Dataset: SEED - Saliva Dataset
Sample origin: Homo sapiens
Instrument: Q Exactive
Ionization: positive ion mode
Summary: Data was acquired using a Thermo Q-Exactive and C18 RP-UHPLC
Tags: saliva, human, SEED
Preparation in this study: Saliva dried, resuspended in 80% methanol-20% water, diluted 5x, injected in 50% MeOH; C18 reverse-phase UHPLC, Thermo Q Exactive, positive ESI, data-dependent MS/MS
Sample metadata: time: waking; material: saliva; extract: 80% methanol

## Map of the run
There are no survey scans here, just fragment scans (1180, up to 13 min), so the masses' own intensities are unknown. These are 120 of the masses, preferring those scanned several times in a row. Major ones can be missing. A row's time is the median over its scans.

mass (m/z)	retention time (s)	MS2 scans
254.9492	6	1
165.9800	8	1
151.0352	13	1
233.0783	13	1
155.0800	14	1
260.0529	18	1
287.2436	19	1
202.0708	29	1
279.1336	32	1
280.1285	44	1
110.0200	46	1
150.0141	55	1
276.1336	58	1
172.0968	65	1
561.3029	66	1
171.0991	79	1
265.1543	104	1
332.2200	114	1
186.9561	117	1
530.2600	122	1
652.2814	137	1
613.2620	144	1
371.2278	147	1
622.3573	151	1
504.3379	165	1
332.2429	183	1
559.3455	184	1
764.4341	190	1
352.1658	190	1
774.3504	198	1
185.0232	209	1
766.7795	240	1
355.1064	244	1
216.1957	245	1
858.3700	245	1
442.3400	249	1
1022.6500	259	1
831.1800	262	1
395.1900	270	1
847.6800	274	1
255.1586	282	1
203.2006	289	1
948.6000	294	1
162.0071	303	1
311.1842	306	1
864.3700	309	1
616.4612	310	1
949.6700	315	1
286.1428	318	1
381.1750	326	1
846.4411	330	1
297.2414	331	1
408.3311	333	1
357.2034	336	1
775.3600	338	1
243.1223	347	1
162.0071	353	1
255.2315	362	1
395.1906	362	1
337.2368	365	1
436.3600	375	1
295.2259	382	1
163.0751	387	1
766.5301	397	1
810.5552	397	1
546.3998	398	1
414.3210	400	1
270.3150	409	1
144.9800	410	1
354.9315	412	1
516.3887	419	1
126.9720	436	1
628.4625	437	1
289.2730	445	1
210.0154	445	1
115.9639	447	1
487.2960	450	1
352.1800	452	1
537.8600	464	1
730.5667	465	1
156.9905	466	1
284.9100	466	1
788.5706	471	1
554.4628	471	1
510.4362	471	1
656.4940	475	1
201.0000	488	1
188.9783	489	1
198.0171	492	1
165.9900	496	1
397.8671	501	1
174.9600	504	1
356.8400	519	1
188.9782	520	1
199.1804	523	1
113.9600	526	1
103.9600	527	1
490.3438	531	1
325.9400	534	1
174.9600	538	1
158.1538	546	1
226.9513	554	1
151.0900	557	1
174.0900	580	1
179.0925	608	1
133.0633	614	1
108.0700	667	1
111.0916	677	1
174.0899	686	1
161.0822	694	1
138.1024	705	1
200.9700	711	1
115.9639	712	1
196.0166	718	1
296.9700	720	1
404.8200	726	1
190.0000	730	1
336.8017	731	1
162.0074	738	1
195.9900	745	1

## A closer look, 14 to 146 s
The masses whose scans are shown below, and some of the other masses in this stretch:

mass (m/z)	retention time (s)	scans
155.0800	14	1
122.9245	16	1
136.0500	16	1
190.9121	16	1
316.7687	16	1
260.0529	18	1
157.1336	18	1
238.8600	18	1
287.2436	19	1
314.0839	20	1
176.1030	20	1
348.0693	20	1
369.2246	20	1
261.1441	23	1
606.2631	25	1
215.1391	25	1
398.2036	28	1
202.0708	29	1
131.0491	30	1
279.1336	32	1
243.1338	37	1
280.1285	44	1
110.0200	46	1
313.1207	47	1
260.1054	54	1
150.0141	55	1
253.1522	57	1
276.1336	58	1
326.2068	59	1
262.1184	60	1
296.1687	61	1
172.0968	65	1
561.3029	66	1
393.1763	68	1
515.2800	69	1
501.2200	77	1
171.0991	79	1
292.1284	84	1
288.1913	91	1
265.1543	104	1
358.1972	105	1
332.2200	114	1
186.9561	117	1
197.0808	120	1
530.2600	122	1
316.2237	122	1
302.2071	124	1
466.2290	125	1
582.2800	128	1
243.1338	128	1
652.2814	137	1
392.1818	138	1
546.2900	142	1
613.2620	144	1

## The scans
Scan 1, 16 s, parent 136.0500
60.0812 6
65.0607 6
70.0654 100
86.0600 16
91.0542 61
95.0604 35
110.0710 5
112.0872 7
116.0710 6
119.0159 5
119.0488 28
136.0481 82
Small ions: 91.0542 C7H7+. Commonly read as 91.0542 (benzyl or tropylium), though other structures fit.

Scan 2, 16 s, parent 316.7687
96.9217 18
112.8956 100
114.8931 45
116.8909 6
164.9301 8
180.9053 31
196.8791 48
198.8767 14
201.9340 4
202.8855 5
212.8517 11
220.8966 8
Reads as inorganic or metal-containing ion.

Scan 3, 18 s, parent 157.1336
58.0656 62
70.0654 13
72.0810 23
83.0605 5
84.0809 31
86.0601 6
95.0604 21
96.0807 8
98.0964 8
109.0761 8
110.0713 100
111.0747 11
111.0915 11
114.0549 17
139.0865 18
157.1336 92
The ion is C8H17N2O+.
Peak formulas, by exact mass:
58.0656 C3H8N+
70.0654 C4H8N+
72.0810 C4H10N+
83.0605 C4H7N2+
84.0809 C5H10N+
86.0601 C4H8NO+
95.0604 C5H7N2+
96.0807 C6H10N+
98.0964 C6H12N+
109.0761 C6H9N2+
111.0915 C6H11N2+
157.1336 precursor

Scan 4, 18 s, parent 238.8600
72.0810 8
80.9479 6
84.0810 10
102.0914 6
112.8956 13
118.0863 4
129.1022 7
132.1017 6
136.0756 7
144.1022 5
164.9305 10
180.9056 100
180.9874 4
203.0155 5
Unassigned.

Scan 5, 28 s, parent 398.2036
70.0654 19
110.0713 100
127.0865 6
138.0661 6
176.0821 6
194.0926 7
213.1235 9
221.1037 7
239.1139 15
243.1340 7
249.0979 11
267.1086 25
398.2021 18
Tentatively CC(C)CC(NC(=O)C(CCC(=O)O)NC(=O)C(N)Cc1cnc[nH]1)C(=O)O or a related isomer (C17H27N5O6, [M+H]+). Likely class: Polypeptides.
Peak formulas, by exact mass:
70.0654 C4H8N+
110.0713 C5H8N3+
127.0865 C6H11N2O+
138.0661 C6H8N3O+
176.0821 C9H10N3O+
194.0926 C9H12N3O2+
213.1235 C10H17N2O3+
221.1037 C10H13N4O2+
239.1139 C10H15N4O3+
243.1340 C11H19N2O4+
249.0979 C11H13N4O3+
267.1086 C11H15N4O4+
398.2021 precursor

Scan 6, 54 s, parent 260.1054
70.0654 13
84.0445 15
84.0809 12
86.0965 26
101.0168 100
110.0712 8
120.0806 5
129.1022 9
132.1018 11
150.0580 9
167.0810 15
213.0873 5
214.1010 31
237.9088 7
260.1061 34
Mass differences fit CH2O2 to 214.1010. Ranked ion formulas (unconfirmed): C10H18N3O3S+, score 0.67. The first would be C10H17N3O3S as [M+H]+. If C10H18N3O3S+: fragments: 214.1010 C9H16N3OS+, 167.0810 C8H11N2O2+, 150.0580 C5H12NO2S+, 132.1018 C6H14NO2+, 129.1022 C6H13N2O+, 120.0806 C8H10N+, 110.0712 C5H8N3+, 101.0168 C3H5N2S+, 86.0965 C5H12N+, 84.0809 C5H10N+, 84.0445 C4H6NO+, 70.0654 C4H8N+.

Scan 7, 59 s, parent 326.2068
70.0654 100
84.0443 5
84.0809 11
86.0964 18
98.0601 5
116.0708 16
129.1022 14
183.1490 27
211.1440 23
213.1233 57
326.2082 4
Tentatively Ile-Pro-Pro, CCC(C)C(N)C(=O)N1CCCC1C(=O)N1CCCC1C(=O)O or a related isomer (C16H27N3O4, [M+H]+). Likely class: Polypeptides.
Peak formulas, by exact mass:
70.0654 C4H8N+
84.0443 C4H6NO+
84.0809 C5H10N+
86.0964 C5H12N+
98.0601 C5H8NO+
116.0708 C5H10NO2+
129.1022 C6H13N2O+
183.1490 C10H19N2O+
211.1440 C11H19N2O2+
213.1233 C10H17N2O3+
326.2082 precursor

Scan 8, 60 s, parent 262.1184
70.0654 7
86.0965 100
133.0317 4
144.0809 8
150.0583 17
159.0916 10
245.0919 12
[M+H]+ of C13H15N3O3; probably Trp-gly, NC(Cc1c[nH]c2ccccc12)C(=O)NCC(=O)O or a near isomer.
Peak formulas, by exact mass:
70.0654 C4H8N+
86.0965 C5H12N+
144.0809 C10H10N+
159.0916 C10H11N2+
245.0919 C13H13N2O3+

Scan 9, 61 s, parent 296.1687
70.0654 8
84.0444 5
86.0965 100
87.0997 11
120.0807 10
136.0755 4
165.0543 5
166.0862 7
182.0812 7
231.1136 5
Small ions: 120.0807 C8H10N+, 86.0965 C5H12N+, 84.0444 C4H6NO+, 70.0654 C4H8N+. Commonly read as 86.0965 (leucine or isoleucine immonium), though other structures fit. Ranked ion formulas (unconfirmed): C12H26NO7+, score 0.37.

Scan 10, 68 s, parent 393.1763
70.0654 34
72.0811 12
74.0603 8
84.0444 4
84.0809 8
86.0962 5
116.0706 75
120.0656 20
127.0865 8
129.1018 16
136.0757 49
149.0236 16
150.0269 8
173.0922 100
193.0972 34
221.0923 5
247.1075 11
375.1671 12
Best ion formula, uncertain: C18H25N4O6+. Another ion of the same compound would help confirm this.
Peak formulas, by exact mass:
70.0654 C4H8N+
72.0811 C4H10N+
74.0603 C3H8NO+
84.0444 C4H6NO+
84.0809 C5H10N+
86.0962 C5H12N+
116.0706 C5H10NO2+
120.0656 C4H10NO3+
127.0865 C6H11N2O+
129.1018 C6H13N2O+
136.0757 C8H10NO+
149.0236 C8H5O3+
173.0922 C7H13N2O3+
193.0972 C10H13N2O2+
221.0923 C11H13N2O3+
247.1075 C13H15N2O3+
375.1671 C18H23N4O5+

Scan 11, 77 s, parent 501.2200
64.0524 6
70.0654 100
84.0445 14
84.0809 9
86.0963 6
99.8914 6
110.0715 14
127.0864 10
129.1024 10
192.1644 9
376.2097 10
Small ions: 129.1024 C6H13N2O+, 86.0963 C5H12N+, 84.0809 C5H10N+, 84.0445 C4H6NO+, 70.0654 C4H8N+. Commonly read as 70.0654 (proline immonium), though other structures fit.

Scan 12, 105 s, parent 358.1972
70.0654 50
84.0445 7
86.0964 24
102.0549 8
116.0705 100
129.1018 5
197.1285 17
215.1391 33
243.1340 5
Ion C16H28N3O6+, likely [M+H]+ of C16H27N3O6; structure open. Likely class: Carboxylic acids and derivatives.
Peak formulas, by exact mass:
70.0654 C4H8N+
84.0445 C4H6NO+
86.0964 C5H12N+
102.0549 C4H8NO2+
116.0705 C5H10NO2+
129.1018 C6H13N2O+
197.1285 C10H17N2O2+
215.1391 C10H19N2O3+
243.1340 C11H19N2O4+
Ranked candidates for C16H27N3O6 [M+H]+:
Glu-Leu-Pro, CC(C)CC(NC(=O)C(N)CCC(=O)O)C(=O)N1CCCC1C(=O)O (0.09)
Ile-Glu-Pro, CCC(C)C(N)C(=O)NC(CCC(=O)O)C(=O)N1CCCC1C(=O)O (0.05)
Leu-Glu-Pro, CC(C)CC(N)C(=O)NC(CCC(=O)O)C(=O)N1CCCC1C(=O)O (0.04)
Glu-Ile-Pro, CCC(C)C(NC(=O)C(N)CCC(=O)O)C(=O)N1CCCC1C(=O)O (0.03)
something else (0.79)

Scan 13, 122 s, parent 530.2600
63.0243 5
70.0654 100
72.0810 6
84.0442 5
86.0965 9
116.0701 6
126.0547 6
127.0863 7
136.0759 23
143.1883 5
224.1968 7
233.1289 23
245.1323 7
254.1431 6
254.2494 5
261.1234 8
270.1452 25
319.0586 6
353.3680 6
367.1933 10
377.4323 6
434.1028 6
Ion C26H36N5O7+, likely [M+H]+ of C26H35N5O7; structure open. Likely class: Polypeptides.
Peak formulas, by exact mass:
70.0654 C4H8N+
72.0810 C4H10N+
84.0442 C4H6NO+
86.0965 C5H12N+
116.0701 C5H10NO2+
126.0547 C6H8NO2+
127.0863 C6H11N2O+
136.0759 C8H10NO+
233.1289 C13H17N2O2+
245.1323 C19H17+
261.1234 C14H17N2O3+
270.1452 C12H20N3O4+
367.1933 C24H23N4+
Ranked candidates for C26H35N5O7 [M+H]+:
NC(Cc1ccc(O)cc1)C(=O)N1CCCC1C(=O)N1CCCC1C(=O)NCC(=O)N1CCCC1C(=O)O (in silico) (0.19)
something else (0.81)

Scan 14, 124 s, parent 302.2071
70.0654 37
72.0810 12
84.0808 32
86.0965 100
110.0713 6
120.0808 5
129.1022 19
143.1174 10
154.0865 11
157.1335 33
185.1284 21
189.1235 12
Ion C14H28N3O4+, likely [M+H]+ of C14H27N3O4; structure open.
Peak formulas, by exact mass:
70.0654 C4H8N+
72.0810 C4H10N+
84.0808 C5H10N+
86.0965 C5H12N+
110.0713 C5H8N3+
120.0808 C8H10N+
129.1022 C6H13N2O+
143.1174 C7H15N2O+
154.0865 C8H12NO2+
157.1335 C8H17N2O+
185.1284 C9H17N2O2+
189.1235 C8H17N2O3+
Ranked candidates for C14H27N3O4 [M+H]+:
Ala-Ile-Val, CCC(C)C(NC(=O)C(C)N)C(=O)NC(C(=O)O)C(C)C (0.08)
Ala-Val-Ile, CCC(C)C(NC(=O)C(NC(=O)C(C)N)C(C)C)C(=O)O (0.07)
something else (0.85)

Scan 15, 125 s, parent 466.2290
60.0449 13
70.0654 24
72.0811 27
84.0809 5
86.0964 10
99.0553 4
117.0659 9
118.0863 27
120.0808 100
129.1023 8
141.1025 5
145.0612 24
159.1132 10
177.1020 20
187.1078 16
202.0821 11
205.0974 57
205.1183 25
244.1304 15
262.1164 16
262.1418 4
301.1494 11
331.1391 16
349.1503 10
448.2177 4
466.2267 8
Ion C21H32N5O7+, likely [M+H]+ of C21H31N5O7; structure open.
Peak formulas, by exact mass:
60.0449 C2H6NO+
70.0654 C4H8N+
72.0811 C4H10N+
84.0809 C5H10N+
86.0964 C5H12N+
99.0553 C4H7N2O+
117.0659 C4H9N2O2+
118.0863 C5H12NO2+
120.0808 C8H10N+
129.1023 C6H13N2O+
141.1025 C7H13N2O+
145.0612 C5H9N2O3+
159.1132 C7H15N2O2+
177.1020 C10H13N2O+
187.1078 C8H15N2O3+
202.0821 C7H12N3O4+
205.0974 C11H13N2O2+
205.1183 C8H17N2O4+
301.1494 C12H21N4O5+
331.1391 C16H19N4O4+
349.1503 C16H21N4O5+
448.2177 C21H30N5O6+
466.2267 precursor
Ranked candidates for C21H31N5O7 [M+H]+:
CC(C)C(NC(=O)C(CO)NC(=O)CNC(=O)CNC(=O)C(N)Cc1ccccc1)C(=O)O (in silico) (0.20)
CC(C)C(NC(=O)C(CO)NC(=O)CNC(=O)C(Cc1ccccc1)NC(=O)CN)C(=O)O (0.04)
something else (0.76)

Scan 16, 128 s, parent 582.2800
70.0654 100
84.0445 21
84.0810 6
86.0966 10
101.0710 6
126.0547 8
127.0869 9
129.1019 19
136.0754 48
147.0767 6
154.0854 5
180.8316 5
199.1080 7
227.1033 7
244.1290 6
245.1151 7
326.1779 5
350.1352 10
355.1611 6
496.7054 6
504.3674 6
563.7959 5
Small ions: 147.0767 C5H11N2O3+, 127.0869 C6H11N2O+, 101.0710 C4H9N2O+, 86.0966 C5H12N+, 84.0810 C5H10N+, 84.0445 C4H6NO+, 70.0654 C4H8N+. Commonly read as 84.0445 (glutamate or glutamine fragment), 70.0654 (proline immonium), though other structures fit. Ranked ion formulas (unconfirmed): C31H40N3O8+, score 0.12.

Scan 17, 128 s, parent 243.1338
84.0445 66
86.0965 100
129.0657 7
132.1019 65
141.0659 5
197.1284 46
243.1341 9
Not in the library, but it fragments like Pyroglutamylvaline (CC(C)C(NC(=O)C1CCC(=O)N1)C(=O)O) offset by +14.0157 = +CH2. 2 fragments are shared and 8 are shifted. That gives C11H18N2O4 ([M+H]+). Probably one more CH2 (methylated form or homolog); the site is not known. The formula is firmer than the structure.
Peak formulas, by exact mass:
84.0445 C4H6NO+
86.0965 C5H12N+
129.0657 C5H9N2O2+
132.1019 C6H14NO2+
197.1284 C10H17N2O2+
243.1341 precursor

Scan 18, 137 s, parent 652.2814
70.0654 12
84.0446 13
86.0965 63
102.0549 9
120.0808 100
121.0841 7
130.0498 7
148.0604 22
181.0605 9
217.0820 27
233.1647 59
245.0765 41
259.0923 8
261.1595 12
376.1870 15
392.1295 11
Ion C29H42N5O12+, likely [M+H]+ of C29H41N5O12; structure open.
Peak formulas, by exact mass:
70.0654 C4H8N+
84.0446 C4H6NO+
86.0965 C5H12N+
102.0549 C4H8NO2+
120.0808 C8H10N+
130.0498 C5H8NO3+
148.0604 C5H10NO4+
181.0605 C8H9N2O3+
217.0820 C8H13N2O5+
233.1647 C14H21N2O+
245.0765 C9H13N2O6+
259.0923 C10H15N2O6+
261.1595 C15H21N2O2+
376.1870 C19H26N3O5+
392.1295 C14H22N3O10+
Ranked candidates for C29H41N5O12 [M+H]+:
CCC(C)C(NC(=O)C(N)Cc1ccccc1)C(=O)NC(CC(=O)O)C(=O)NC(CCC(=O)O)C(=O)NC(CCC(=O)O)C(=O)O (in silico) (0.15)
CC(C)CC(NC(=O)C(N)Cc1ccccc1)C(=O)NC(CC(=O)O)C(=O)NC(CCC(=O)O)C(=O)NC(CCC(=O)O)C(=O)O (in silico) (0.06)
something else (0.79)

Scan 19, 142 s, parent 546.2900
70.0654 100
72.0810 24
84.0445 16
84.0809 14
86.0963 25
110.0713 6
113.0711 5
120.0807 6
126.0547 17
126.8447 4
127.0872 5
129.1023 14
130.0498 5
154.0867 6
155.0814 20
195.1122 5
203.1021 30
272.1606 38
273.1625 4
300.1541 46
Small ions: 155.0814 C7H11N2O2+, 154.0867 C8H12NO2+, 129.1023 C6H13N2O+, 120.0807 C8H10N+, 110.0713 C5H8N3+, 86.0963 C5H12N+, 84.0809 C5H10N+, 84.0445 C4H6NO+, 72.0810 C4H10N+, 70.0654 C4H8N+. Commonly read as 86.0963 (leucine or isoleucine immonium), 84.0445 (glutamate or glutamine fragment), 70.0654 (proline immonium), though other structures fit.

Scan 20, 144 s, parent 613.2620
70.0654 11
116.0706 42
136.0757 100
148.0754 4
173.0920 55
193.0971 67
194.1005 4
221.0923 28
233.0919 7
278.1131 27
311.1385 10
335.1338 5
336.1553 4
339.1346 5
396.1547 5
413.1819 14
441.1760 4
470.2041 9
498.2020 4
Ion C29H37N6O9+, likely [M+H]+ of C29H36N6O9; structure open. Likely class: Polypeptides.
Peak formulas, by exact mass:
70.0654 C4H8N+
116.0706 C5H10NO2+
136.0757 C8H10NO+
148.0754 C9H10NO+
173.0920 C7H13N2O3+
193.0971 C10H13N2O2+
221.0923 C11H13N2O3+
233.0919 C12H13N2O3+
278.1131 C13H16N3O4+
311.1385 C18H19N2O3+
336.1553 C16H22N3O5+
339.1346 C19H19N2O4+
396.1547 C21H22N3O5+
441.1760 C22H25N4O6+
470.2041 C23H28N5O6+
Ranked candidates for C29H36N6O9 [M+H]+:
NC(Cc1ccc(O)cc1)C(=O)NCC(=O)NCC(=O)NC(Cc1ccc(O)cc1)C(=O)NCC(=O)N1CCCC1C(=O)O (in silico) (0.09)
NCC(=O)NC(Cc1ccc(O)cc1)C(=O)NCC(=O)NC(Cc1ccc(O)cc1)C(=O)NCC(=O)N1CCCC1C(=O)O (in silico) (0.06)
something else (0.85)

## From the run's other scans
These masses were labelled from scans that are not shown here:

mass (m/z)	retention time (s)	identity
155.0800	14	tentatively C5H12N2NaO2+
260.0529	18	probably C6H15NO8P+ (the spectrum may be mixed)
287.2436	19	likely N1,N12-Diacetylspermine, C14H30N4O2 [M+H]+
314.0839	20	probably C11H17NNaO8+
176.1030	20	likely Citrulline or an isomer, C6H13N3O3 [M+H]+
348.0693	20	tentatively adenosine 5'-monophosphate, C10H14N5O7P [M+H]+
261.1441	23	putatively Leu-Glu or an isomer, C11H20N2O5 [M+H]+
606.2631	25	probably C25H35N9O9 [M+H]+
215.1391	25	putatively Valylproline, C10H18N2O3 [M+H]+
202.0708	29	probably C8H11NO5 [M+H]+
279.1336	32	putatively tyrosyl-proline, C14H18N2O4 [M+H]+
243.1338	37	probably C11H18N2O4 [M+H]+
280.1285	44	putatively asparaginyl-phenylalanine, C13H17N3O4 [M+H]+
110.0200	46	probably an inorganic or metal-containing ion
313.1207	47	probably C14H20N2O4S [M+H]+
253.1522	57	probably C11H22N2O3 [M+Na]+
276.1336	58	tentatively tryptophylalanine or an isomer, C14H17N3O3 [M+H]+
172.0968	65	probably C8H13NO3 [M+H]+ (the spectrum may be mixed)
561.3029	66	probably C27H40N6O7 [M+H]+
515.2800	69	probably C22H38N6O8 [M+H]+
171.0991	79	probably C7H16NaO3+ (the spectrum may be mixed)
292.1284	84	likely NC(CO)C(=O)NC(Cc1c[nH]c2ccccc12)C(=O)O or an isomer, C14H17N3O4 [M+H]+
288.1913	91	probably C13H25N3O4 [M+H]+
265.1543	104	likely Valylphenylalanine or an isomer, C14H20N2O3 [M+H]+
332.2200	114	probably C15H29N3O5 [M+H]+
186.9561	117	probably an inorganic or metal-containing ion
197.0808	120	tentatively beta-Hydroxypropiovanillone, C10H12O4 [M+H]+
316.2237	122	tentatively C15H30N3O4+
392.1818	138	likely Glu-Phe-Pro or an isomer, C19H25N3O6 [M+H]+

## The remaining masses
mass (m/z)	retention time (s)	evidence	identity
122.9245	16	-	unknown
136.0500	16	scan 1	unknown
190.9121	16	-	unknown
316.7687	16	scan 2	probably an inorganic or metal-containing ion
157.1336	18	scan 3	C8H17N2O+
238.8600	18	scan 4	unknown
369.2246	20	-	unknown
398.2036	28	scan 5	tentatively CC(C)CC(NC(=O)C(CCC(=O)O)NC(=O)C(N)Cc1cnc[nH]1)C(=O)O or an isomer, C17H27N5O6 [M+H]+
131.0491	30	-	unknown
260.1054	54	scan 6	unknown
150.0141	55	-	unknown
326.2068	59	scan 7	tentatively Ile-Pro-Pro or an isomer, C16H27N3O4 [M+H]+
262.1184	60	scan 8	likely Trp-gly or an isomer, C13H15N3O3 [M+H]+
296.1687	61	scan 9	unknown
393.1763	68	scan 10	tentatively C18H25N4O6+
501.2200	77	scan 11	unknown
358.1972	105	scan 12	probably C16H27N3O6 [M+H]+
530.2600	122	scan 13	probably C26H35N5O7 [M+H]+
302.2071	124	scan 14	probably C14H27N3O4 [M+H]+
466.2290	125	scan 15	probably C21H31N5O7 [M+H]+
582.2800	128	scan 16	unknown
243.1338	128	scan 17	probably C11H18N2O4 [M+H]+
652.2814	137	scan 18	probably C29H41N5O12 [M+H]+
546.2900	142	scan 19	unknown
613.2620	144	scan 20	probably C29H36N6O9 [M+H]+